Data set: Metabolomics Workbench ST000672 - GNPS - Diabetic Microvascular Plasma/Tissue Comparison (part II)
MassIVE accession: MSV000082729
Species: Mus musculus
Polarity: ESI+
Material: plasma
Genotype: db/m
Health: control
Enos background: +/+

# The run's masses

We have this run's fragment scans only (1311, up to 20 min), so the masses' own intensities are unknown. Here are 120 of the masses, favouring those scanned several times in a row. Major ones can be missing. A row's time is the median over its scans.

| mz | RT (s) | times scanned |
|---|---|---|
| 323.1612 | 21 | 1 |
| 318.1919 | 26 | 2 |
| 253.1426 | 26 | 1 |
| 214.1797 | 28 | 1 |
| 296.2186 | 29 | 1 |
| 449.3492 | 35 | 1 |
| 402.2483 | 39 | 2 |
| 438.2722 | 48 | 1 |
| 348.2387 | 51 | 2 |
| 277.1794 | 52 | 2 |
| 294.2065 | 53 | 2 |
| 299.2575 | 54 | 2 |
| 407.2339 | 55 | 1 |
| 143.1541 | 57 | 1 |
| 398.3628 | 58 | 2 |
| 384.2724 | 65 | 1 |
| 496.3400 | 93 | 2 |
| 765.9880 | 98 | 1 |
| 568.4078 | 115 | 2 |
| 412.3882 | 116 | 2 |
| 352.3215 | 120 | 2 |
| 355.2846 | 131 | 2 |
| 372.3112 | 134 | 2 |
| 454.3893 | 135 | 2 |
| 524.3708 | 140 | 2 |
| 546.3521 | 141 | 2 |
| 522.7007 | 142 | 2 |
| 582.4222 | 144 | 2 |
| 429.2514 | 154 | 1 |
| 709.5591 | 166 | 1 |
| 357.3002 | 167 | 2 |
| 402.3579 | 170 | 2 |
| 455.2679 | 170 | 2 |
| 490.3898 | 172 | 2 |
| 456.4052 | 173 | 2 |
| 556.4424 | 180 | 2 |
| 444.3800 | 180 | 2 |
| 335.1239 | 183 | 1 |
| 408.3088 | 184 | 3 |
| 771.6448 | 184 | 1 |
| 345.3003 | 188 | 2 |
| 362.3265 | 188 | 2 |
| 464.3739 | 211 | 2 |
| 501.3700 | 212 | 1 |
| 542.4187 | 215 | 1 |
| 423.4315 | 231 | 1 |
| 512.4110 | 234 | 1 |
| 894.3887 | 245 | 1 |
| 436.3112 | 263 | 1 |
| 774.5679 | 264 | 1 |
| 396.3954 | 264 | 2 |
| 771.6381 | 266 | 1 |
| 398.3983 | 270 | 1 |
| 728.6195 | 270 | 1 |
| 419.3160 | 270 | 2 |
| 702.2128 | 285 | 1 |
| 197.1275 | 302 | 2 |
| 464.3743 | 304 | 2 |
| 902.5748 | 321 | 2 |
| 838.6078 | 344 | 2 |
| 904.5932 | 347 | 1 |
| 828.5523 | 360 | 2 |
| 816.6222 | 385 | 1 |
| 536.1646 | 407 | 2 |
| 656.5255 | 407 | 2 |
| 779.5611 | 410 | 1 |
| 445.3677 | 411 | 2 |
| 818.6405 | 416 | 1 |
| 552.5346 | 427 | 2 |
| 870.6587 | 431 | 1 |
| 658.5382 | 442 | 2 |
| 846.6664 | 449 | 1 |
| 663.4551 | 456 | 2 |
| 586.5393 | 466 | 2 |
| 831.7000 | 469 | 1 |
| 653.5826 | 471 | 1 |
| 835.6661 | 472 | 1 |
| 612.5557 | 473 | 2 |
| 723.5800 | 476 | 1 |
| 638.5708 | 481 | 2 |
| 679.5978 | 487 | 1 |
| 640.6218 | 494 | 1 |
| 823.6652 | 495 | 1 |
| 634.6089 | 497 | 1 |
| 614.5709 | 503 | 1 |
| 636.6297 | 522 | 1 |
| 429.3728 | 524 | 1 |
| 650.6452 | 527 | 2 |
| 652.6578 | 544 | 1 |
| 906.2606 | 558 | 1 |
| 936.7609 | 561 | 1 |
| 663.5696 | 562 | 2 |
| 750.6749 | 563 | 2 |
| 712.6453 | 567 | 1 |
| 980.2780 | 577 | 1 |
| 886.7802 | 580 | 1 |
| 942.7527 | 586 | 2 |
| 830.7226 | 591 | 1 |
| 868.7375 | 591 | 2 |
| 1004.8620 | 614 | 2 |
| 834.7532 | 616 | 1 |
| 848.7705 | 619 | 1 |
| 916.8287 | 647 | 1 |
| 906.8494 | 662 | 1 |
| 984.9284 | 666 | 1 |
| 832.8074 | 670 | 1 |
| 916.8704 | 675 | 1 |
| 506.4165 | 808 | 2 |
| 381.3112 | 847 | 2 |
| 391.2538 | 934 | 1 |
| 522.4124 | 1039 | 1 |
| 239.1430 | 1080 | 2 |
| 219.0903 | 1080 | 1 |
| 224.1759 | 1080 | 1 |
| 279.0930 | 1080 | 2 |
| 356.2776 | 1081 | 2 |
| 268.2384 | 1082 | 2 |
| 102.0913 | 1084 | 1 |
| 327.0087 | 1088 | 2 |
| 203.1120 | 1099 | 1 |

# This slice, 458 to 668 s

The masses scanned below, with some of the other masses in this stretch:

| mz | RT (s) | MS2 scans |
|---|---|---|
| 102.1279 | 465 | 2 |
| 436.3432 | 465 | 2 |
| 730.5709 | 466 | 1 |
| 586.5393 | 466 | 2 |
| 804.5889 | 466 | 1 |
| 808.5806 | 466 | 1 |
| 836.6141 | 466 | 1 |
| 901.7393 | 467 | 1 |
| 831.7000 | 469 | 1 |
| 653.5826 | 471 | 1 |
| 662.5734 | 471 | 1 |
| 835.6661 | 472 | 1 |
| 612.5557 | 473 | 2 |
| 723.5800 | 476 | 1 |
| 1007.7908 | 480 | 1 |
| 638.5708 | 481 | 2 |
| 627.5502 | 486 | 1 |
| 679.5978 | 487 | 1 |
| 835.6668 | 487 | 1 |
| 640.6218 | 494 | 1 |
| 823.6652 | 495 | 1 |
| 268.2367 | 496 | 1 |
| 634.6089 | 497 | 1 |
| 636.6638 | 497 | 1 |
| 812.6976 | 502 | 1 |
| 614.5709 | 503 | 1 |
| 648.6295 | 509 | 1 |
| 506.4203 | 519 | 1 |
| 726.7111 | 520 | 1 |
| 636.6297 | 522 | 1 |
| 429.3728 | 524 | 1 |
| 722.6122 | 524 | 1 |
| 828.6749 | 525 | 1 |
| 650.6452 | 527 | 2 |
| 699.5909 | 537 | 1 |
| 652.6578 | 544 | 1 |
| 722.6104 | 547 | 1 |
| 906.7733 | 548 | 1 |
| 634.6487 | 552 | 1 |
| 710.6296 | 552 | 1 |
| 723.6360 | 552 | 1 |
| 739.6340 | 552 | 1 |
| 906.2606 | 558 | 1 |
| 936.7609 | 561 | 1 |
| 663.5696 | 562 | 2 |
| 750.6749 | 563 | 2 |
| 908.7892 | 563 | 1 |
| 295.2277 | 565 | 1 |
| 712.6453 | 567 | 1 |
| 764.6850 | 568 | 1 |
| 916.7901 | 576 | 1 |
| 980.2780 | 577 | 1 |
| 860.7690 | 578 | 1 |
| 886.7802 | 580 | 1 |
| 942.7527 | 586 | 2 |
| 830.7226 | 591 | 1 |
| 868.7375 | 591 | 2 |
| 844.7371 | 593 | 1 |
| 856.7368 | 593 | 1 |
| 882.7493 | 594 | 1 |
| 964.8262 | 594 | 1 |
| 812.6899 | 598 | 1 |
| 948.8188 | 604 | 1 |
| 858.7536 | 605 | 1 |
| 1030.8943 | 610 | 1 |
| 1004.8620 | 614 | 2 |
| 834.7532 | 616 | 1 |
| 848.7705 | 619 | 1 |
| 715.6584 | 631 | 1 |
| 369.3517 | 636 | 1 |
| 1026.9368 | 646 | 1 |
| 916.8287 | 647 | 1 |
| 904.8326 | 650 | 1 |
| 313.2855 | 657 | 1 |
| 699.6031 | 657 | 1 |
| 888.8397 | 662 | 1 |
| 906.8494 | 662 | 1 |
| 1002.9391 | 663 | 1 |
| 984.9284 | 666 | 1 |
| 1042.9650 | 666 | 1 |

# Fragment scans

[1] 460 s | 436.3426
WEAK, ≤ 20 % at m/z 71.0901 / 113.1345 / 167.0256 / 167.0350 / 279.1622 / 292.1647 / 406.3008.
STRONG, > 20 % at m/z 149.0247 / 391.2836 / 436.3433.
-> Ion C26H46NO4+, likely [M+NH4]+ of C26H42O4; structure open. (p = 0.94). Likely class: Benzene and substituted derivatives.
Peak assignments: 436.3433 C26H46NO4+ precursor; 391.2836 C24H39O4+ (loss of C2H7N); 167.0350 C8H7O4+; 149.0247 C8H5O3+

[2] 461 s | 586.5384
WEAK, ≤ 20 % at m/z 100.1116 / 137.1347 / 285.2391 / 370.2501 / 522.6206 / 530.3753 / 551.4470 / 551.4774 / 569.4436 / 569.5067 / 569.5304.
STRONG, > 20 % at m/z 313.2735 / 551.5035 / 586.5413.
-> diacylglycerol; DG 16:0_16:0; C35H68O5; [M+NH4]+. Branching and the place of the chain on the backbone are not determined.
Peak assignments: 586.5413 C35H72NO5+ precursor; 551.5035 C35H67O4+ (loss of H2O + NH3); 313.2735 C19H37O3+

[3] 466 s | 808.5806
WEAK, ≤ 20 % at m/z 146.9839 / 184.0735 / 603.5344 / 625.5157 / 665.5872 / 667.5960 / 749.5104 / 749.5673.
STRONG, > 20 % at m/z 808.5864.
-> Ion formula probably C44H84NNaO8P+. (p = 0.64).
Peak assignments: 808.5864 C44H84NNaO8P+ precursor; 749.5104 C41H75NaO8P+ (loss of C3H9N); 146.9839 C4H4O4P+

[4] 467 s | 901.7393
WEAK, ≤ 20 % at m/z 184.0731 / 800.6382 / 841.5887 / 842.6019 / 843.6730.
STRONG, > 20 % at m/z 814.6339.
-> Ion formula probably C51H102N2O8P+.
Peak assignments: 814.6339 C46H89NO8P+ (loss of C5H13N); 184.0731 C5H15NO4P+

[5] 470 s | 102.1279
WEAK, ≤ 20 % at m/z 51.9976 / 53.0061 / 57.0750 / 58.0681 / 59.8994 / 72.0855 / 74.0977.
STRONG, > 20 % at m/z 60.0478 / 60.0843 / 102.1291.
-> Ion formula probably C6H16N+.

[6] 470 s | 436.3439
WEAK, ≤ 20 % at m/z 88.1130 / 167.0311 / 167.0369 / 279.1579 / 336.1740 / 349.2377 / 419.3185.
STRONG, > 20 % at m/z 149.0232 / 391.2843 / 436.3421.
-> Ion C26H46NO4+, likely [M+NH4]+ of C26H42O4; structure open. (p = 0.93).
Peak assignments: 436.3421 C26H46NO4+ precursor; 419.3185 C26H43O4+ (loss of NH3); 391.2843 C24H39O4+ (loss of C2H7N); 149.0232 C8H5O3+

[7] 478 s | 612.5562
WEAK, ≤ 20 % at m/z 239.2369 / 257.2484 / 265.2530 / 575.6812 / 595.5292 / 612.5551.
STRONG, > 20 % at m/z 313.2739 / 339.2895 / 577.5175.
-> [M+NH4]+ of DG 16:0_18:1, C37H70O5 (rule-based lipid annotation). Double-bond positions are not determined.
Peak assignments: 612.5551 C37H74NO5+ precursor; 595.5292 C37H71O5+ (loss of NH3); 577.5175 C37H69O4+ (loss of H2O + NH3); 339.2895 C21H39O3+; 313.2739 C19H37O3+

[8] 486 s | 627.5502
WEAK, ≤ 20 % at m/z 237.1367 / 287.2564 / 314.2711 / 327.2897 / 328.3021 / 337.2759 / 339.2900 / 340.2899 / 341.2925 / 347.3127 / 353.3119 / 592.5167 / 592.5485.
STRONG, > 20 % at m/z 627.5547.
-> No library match. Formula: undetermined. Mass differences fit H2O + NH3 to 592.5167.

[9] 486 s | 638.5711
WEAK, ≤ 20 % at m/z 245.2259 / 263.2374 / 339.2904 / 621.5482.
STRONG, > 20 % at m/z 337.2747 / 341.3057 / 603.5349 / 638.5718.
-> diacylglycerol; DG 36:2; C39H72O5; [M+NH4]+.
Peak assignments: 638.5718 C39H76NO5+ precursor; 621.5482 C39H73O5+ (loss of NH3); 603.5349 C39H71O4+ (loss of H2O + NH3); 341.3057 C21H41O3+; 339.2904 C21H39O3+; 337.2747 C21H37O3+

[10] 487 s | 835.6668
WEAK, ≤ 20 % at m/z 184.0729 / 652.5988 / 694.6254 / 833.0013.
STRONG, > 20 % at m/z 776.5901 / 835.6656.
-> Lipid SM 42:2;O2 (C47H93N2O6P, [M+Na]+); chains and positions are not fixed. (p = 0.95).
Peak assignments: 835.6656 C47H93N2NaO6P+ precursor; 776.5901 C44H84NNaO6P+ (loss of C3H9N)

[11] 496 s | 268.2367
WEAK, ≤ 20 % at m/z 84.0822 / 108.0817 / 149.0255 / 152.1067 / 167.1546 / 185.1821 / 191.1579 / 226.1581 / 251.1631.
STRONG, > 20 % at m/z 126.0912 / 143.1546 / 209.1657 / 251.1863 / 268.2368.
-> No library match. Formula: undetermined. By mass alone: 167.1546 C10H19N2+, 143.1546 C8H19N2+.

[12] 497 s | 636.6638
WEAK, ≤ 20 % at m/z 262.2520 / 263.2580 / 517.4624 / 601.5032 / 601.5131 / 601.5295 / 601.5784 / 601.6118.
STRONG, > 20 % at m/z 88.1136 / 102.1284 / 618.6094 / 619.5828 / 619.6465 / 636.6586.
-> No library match. Formula: undetermined. By mass alone: 102.1284 C6H16N+.

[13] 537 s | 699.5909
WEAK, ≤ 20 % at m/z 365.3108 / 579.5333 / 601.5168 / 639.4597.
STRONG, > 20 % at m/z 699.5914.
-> Ion formula probably C45H79O5+. (p = 0.64).
Peak assignments: 699.5914 C45H79O5+ precursor; 601.5168 C39H69O4+ (loss of C6H10O); 579.5333 C37H71O4+

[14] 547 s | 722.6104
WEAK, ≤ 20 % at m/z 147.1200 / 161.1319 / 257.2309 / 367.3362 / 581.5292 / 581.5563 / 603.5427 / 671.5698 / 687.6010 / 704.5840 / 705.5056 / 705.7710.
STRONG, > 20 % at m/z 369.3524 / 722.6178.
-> Ion formula probably C47H80NO4+. (p = 0.52). Likely class: Steroids and steroid derivatives.
Peak assignments: 722.6178 C47H80NO4+ precursor; 581.5292 C40H69O2+; 369.3524 C27H45+; 367.3362 C27H43+

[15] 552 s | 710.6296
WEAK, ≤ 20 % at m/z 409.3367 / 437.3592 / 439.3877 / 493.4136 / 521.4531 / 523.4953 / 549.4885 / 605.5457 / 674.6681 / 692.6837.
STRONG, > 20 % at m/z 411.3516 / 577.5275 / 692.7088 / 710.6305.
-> The ion is C43H84NO6+.

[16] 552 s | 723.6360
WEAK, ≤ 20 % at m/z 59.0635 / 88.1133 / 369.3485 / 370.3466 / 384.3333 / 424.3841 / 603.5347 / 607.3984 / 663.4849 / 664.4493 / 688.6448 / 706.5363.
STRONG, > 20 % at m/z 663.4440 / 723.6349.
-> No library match. Formula: undetermined. By mass alone: 88.1133 C5H14N+.

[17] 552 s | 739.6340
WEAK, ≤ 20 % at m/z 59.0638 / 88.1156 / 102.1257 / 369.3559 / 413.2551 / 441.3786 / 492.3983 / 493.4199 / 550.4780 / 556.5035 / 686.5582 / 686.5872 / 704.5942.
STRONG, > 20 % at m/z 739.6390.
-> Ion formula probably C47H83N2O4+. This ion alone may not settle the call.

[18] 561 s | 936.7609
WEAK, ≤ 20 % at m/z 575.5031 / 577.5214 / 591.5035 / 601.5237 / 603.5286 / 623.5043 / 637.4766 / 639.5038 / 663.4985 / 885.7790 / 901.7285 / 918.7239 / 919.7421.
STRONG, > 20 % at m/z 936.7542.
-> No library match. Formula: undetermined. Mass differences fit NH3 to 919.7421, H2O + NH3 to 901.7285.

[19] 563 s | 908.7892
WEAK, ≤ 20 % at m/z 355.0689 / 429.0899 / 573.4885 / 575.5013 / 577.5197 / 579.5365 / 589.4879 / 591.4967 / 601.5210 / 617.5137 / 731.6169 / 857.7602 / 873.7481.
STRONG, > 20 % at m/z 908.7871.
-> Ion C55H106NO8+, likely [M+NH4]+ of C55H102O8; structure open.

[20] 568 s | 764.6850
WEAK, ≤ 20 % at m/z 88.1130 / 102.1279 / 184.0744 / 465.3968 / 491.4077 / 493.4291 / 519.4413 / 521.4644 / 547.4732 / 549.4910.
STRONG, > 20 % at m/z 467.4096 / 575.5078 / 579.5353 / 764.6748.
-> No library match. Formula: undetermined. By mass alone: 102.1279 C6H16N+, 88.1130 C5H14N+.

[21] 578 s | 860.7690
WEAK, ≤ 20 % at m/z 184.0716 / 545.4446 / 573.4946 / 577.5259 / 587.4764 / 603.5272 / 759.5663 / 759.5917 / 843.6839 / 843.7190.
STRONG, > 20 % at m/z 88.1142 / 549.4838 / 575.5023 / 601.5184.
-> The ion is C54H102NO6+. (p = 0.93). Likely class: Glycerolipids. This scan alone may not settle the call.
Peak assignments: 603.5272 C38H69NO4+•; 601.5184 C39H69O4+; 575.5023 C37H67O4+

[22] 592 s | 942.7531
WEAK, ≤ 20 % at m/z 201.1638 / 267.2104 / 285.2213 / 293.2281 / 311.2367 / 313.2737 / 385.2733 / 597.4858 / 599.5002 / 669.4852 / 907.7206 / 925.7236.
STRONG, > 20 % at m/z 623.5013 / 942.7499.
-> Precursor ion composition C61H100NO6+; no structure assigned.
Peak assignments: 942.7499 C61H100NO6+ precursor; 623.5013 C41H67O4+; 597.4858 C39H65O4+; 313.2737 C19H37O3+; 311.2367 C22H31O+; 285.2213 C20H29O+; 267.2104 C20H27+; 201.1638 C15H21+

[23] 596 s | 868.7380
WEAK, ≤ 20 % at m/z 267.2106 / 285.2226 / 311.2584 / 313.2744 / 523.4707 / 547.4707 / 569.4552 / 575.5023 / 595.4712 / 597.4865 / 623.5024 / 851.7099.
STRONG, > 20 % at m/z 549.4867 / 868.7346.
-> Level 3: TG 52:6 | C55H94O6 | [M+NH4]+. Sum composition; the individual chains are not resolved.
Peak assignments: 868.7346 C55H98NO6+ precursor; 851.7099 C55H95O6+ (loss of NH3); 623.5024 C41H67O4+; 597.4865 C39H65O4+; 595.4712 C39H63O4+; 575.5023 C37H67O4+; 569.4552 C37H61O4+; 549.4867 C35H65O4+; 547.4707 C35H63O4+; 523.4707 C33H63O4+; 313.2744 C19H37O3+; 311.2584 C19H35O3+; 285.2226 C20H29O+; 267.2106 C20H27+

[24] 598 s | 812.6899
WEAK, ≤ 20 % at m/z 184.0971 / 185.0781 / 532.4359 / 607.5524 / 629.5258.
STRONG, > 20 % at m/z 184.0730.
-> Probably PE O-43:1, C48H96NO7P, as [M+H-H2O]+. (p = 0.72).
Peak assignments: 184.0730 C5H15NO4P+

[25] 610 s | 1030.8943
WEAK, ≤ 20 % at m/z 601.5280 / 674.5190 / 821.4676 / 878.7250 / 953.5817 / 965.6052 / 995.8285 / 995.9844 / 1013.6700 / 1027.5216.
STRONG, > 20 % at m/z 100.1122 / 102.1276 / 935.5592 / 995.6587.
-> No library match. Formula: undetermined. By mass alone: 102.1276 C6H16N+, 100.1122 C6H14N+.

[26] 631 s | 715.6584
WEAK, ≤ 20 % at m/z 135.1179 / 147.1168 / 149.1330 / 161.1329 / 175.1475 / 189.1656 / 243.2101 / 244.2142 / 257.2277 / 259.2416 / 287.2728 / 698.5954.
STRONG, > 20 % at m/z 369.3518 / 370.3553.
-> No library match. Ranked ion formulas (unconfirmed): C42H87N2O6+ 0.21.

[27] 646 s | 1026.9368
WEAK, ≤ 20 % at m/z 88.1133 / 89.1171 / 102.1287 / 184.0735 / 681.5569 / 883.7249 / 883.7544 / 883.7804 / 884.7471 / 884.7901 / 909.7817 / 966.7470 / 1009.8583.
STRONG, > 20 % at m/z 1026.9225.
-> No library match. Formula: undetermined. By mass alone: 102.1287 C6H16N+, 88.1133 C5H14N+.

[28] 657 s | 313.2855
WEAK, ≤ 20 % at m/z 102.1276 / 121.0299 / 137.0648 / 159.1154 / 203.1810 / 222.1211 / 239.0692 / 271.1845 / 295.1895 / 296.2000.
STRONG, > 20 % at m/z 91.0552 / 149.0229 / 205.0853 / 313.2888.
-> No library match. Formula: undetermined. By mass alone: 102.1276 C6H16N+, 91.0552 C7H7+. Possible markers: 91.0552 (benzyl or tropylium).

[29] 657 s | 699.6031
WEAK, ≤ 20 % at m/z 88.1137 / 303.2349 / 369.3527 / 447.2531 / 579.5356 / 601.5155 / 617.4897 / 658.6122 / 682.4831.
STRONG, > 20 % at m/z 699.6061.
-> Likely inorganic or metal-containing ion. (p = 0.80)

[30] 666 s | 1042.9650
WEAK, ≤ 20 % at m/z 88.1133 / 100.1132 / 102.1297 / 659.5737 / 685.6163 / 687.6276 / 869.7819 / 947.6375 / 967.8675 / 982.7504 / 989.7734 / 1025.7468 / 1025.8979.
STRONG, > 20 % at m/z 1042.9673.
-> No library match. Formula: undetermined. By mass alone: 100.1132 C6H14N+, 88.1133 C5H14N+.

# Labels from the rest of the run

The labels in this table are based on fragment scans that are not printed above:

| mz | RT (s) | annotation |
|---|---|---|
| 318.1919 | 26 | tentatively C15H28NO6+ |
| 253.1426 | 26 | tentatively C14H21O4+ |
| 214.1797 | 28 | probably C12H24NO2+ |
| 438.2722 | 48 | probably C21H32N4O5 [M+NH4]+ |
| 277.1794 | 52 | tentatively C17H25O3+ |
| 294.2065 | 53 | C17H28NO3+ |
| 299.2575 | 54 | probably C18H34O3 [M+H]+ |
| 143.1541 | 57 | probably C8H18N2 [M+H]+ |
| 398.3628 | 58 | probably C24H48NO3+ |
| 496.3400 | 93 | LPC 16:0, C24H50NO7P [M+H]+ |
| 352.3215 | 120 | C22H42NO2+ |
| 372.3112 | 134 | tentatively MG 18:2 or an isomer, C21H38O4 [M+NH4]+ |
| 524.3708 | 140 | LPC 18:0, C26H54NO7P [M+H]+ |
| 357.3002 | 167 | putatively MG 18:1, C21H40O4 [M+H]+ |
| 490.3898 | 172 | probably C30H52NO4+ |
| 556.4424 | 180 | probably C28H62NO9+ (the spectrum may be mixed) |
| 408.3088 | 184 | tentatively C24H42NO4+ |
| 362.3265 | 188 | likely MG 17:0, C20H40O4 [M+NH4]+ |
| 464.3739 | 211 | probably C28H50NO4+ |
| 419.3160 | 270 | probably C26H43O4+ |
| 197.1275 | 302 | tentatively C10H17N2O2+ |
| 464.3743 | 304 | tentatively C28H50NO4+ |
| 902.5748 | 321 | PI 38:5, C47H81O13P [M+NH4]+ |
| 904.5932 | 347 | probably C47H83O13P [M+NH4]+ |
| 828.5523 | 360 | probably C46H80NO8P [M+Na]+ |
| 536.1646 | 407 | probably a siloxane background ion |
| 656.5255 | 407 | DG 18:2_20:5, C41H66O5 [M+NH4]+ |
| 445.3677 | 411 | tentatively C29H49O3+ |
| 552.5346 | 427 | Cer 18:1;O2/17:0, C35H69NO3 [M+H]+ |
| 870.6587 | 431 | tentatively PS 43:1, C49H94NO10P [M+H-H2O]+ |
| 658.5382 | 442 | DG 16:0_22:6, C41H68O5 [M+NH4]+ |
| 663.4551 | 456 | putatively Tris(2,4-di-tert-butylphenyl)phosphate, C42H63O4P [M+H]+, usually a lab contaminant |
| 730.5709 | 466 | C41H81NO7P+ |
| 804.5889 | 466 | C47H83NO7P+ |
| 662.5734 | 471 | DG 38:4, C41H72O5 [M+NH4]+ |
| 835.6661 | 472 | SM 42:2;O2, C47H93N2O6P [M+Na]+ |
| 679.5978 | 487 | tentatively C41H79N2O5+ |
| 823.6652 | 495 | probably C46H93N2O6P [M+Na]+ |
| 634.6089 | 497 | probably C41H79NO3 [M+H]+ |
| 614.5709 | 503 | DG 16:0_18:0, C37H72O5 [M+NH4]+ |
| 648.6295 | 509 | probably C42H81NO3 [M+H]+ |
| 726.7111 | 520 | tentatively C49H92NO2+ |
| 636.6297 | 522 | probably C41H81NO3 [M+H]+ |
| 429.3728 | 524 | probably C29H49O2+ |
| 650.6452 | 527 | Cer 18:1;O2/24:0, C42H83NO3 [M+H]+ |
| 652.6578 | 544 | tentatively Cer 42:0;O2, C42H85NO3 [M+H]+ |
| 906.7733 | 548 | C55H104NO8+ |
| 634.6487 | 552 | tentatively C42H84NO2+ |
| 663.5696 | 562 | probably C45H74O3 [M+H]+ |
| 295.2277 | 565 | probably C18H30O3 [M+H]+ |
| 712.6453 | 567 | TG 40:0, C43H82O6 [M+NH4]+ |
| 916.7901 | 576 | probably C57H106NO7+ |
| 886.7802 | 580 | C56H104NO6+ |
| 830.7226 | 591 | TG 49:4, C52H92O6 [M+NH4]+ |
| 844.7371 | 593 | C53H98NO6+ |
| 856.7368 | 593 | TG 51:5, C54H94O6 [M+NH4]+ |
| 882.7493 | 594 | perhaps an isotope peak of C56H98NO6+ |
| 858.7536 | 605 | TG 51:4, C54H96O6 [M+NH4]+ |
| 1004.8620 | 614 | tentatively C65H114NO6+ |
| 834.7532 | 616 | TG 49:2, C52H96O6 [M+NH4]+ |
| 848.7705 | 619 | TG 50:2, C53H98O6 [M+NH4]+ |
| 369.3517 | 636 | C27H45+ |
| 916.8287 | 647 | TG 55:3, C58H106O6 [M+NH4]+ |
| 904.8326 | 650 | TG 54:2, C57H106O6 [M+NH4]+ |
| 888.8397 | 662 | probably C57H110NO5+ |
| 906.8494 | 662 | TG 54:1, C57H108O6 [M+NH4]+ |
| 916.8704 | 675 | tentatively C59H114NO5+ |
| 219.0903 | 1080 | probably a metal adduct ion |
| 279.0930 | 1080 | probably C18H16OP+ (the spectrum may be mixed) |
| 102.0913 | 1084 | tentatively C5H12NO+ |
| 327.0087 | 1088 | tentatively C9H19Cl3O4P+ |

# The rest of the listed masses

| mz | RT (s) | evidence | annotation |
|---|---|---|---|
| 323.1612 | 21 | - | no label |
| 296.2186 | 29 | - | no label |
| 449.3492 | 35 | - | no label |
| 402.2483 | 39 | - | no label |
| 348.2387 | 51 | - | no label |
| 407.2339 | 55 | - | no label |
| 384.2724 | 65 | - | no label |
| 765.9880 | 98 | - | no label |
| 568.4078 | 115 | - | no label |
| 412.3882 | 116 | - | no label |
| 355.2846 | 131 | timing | probably [M+H]+ of the molecule that gives 372.3112 (tentatively MG 18:2 or an isomer) |
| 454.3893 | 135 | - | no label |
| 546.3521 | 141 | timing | probably [M+Na]+ of the molecule that gives 524.3708 (LPC 18:0) |
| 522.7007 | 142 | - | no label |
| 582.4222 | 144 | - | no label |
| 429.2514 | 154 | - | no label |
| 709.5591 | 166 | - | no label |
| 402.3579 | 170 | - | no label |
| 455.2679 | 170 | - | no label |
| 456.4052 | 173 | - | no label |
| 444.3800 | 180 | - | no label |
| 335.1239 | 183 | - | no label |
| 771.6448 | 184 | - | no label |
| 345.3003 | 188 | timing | probably [M+H]+ of the molecule that gives 362.3265 (likely MG 17:0) |
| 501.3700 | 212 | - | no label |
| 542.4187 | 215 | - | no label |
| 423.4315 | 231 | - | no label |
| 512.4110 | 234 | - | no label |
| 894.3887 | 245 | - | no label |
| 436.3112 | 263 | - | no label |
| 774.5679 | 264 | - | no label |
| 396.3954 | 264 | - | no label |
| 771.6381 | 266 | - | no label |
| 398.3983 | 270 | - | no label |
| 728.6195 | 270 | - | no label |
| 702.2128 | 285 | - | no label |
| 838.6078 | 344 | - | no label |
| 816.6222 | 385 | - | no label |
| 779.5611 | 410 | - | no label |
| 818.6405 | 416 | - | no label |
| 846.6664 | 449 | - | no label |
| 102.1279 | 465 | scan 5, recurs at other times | tentatively C6H16N+ (perhaps background, or a peak's tail) |
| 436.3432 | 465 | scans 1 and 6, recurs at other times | probably C26H42O4 [M+NH4]+ (perhaps background, or a peak's tail) |
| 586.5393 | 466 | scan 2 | DG 16:0_16:0, C35H68O5 [M+NH4]+ |
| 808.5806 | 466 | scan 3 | tentatively C44H84NNaO8P+ |
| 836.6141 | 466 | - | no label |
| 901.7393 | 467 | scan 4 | tentatively C51H102N2O8P+ |
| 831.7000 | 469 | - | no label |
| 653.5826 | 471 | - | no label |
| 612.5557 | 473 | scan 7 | DG 16:0_18:1, C37H70O5 [M+NH4]+ |
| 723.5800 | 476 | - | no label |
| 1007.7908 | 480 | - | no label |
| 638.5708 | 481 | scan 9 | DG 36:2, C39H72O5 [M+NH4]+ |
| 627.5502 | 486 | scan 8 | no label |
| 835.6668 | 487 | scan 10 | SM 42:2;O2, C47H93N2O6P [M+Na]+ |
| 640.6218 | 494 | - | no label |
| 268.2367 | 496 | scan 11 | no label |
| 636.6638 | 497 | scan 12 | no label |
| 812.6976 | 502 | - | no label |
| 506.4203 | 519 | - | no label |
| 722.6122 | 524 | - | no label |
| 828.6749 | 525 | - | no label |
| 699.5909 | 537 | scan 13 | tentatively C45H79O5+ |
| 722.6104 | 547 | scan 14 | tentatively C47H80NO4+ |
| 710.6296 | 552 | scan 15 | probably C43H84NO6+ |
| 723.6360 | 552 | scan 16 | no label |
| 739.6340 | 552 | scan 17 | tentatively C47H83N2O4+ |
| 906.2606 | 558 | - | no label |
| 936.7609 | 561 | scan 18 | no label |
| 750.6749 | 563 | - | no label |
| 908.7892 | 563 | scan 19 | probably C55H102O8 [M+NH4]+ |
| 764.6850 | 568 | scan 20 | no label |
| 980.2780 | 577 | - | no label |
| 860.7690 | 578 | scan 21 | probably C54H102NO6+ |
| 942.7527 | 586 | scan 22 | C61H100NO6+ |
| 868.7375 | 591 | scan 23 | TG 52:6, C55H94O6 [M+NH4]+ |
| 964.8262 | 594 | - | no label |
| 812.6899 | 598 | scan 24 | likely PE O-43:1, C48H96NO7P [M+H-H2O]+ |
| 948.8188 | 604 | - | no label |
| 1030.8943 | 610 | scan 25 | no label |
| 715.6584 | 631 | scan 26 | no label |
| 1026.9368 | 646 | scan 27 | no label |
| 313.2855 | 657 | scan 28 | no label |
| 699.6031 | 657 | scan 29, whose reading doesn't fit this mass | no label |
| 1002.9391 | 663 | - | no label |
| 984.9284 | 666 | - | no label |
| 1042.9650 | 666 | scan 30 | no label |
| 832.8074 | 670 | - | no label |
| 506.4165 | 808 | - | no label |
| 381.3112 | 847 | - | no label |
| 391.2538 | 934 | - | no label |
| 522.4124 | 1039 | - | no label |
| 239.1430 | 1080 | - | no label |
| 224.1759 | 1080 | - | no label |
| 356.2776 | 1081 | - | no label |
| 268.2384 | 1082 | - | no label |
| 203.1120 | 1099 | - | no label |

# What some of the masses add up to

- At 134 s, 2 masses probably come from one molecule, tentatively MG 18:2 or an isomer (C21H38O4): 372.3112 [M+NH4]+ and 355.2846 [M+H]+.
- At 140 s, 2 masses probably come from one molecule, LPC 18:0 (C26H54NO7P): 524.3708 [M+H]+ and 546.3521 [M+Na]+.
- At 188 s, 2 masses probably come from one molecule, likely MG 17:0 (C20H40O4): 362.3265 [M+NH4]+ and 345.3003 [M+H]+.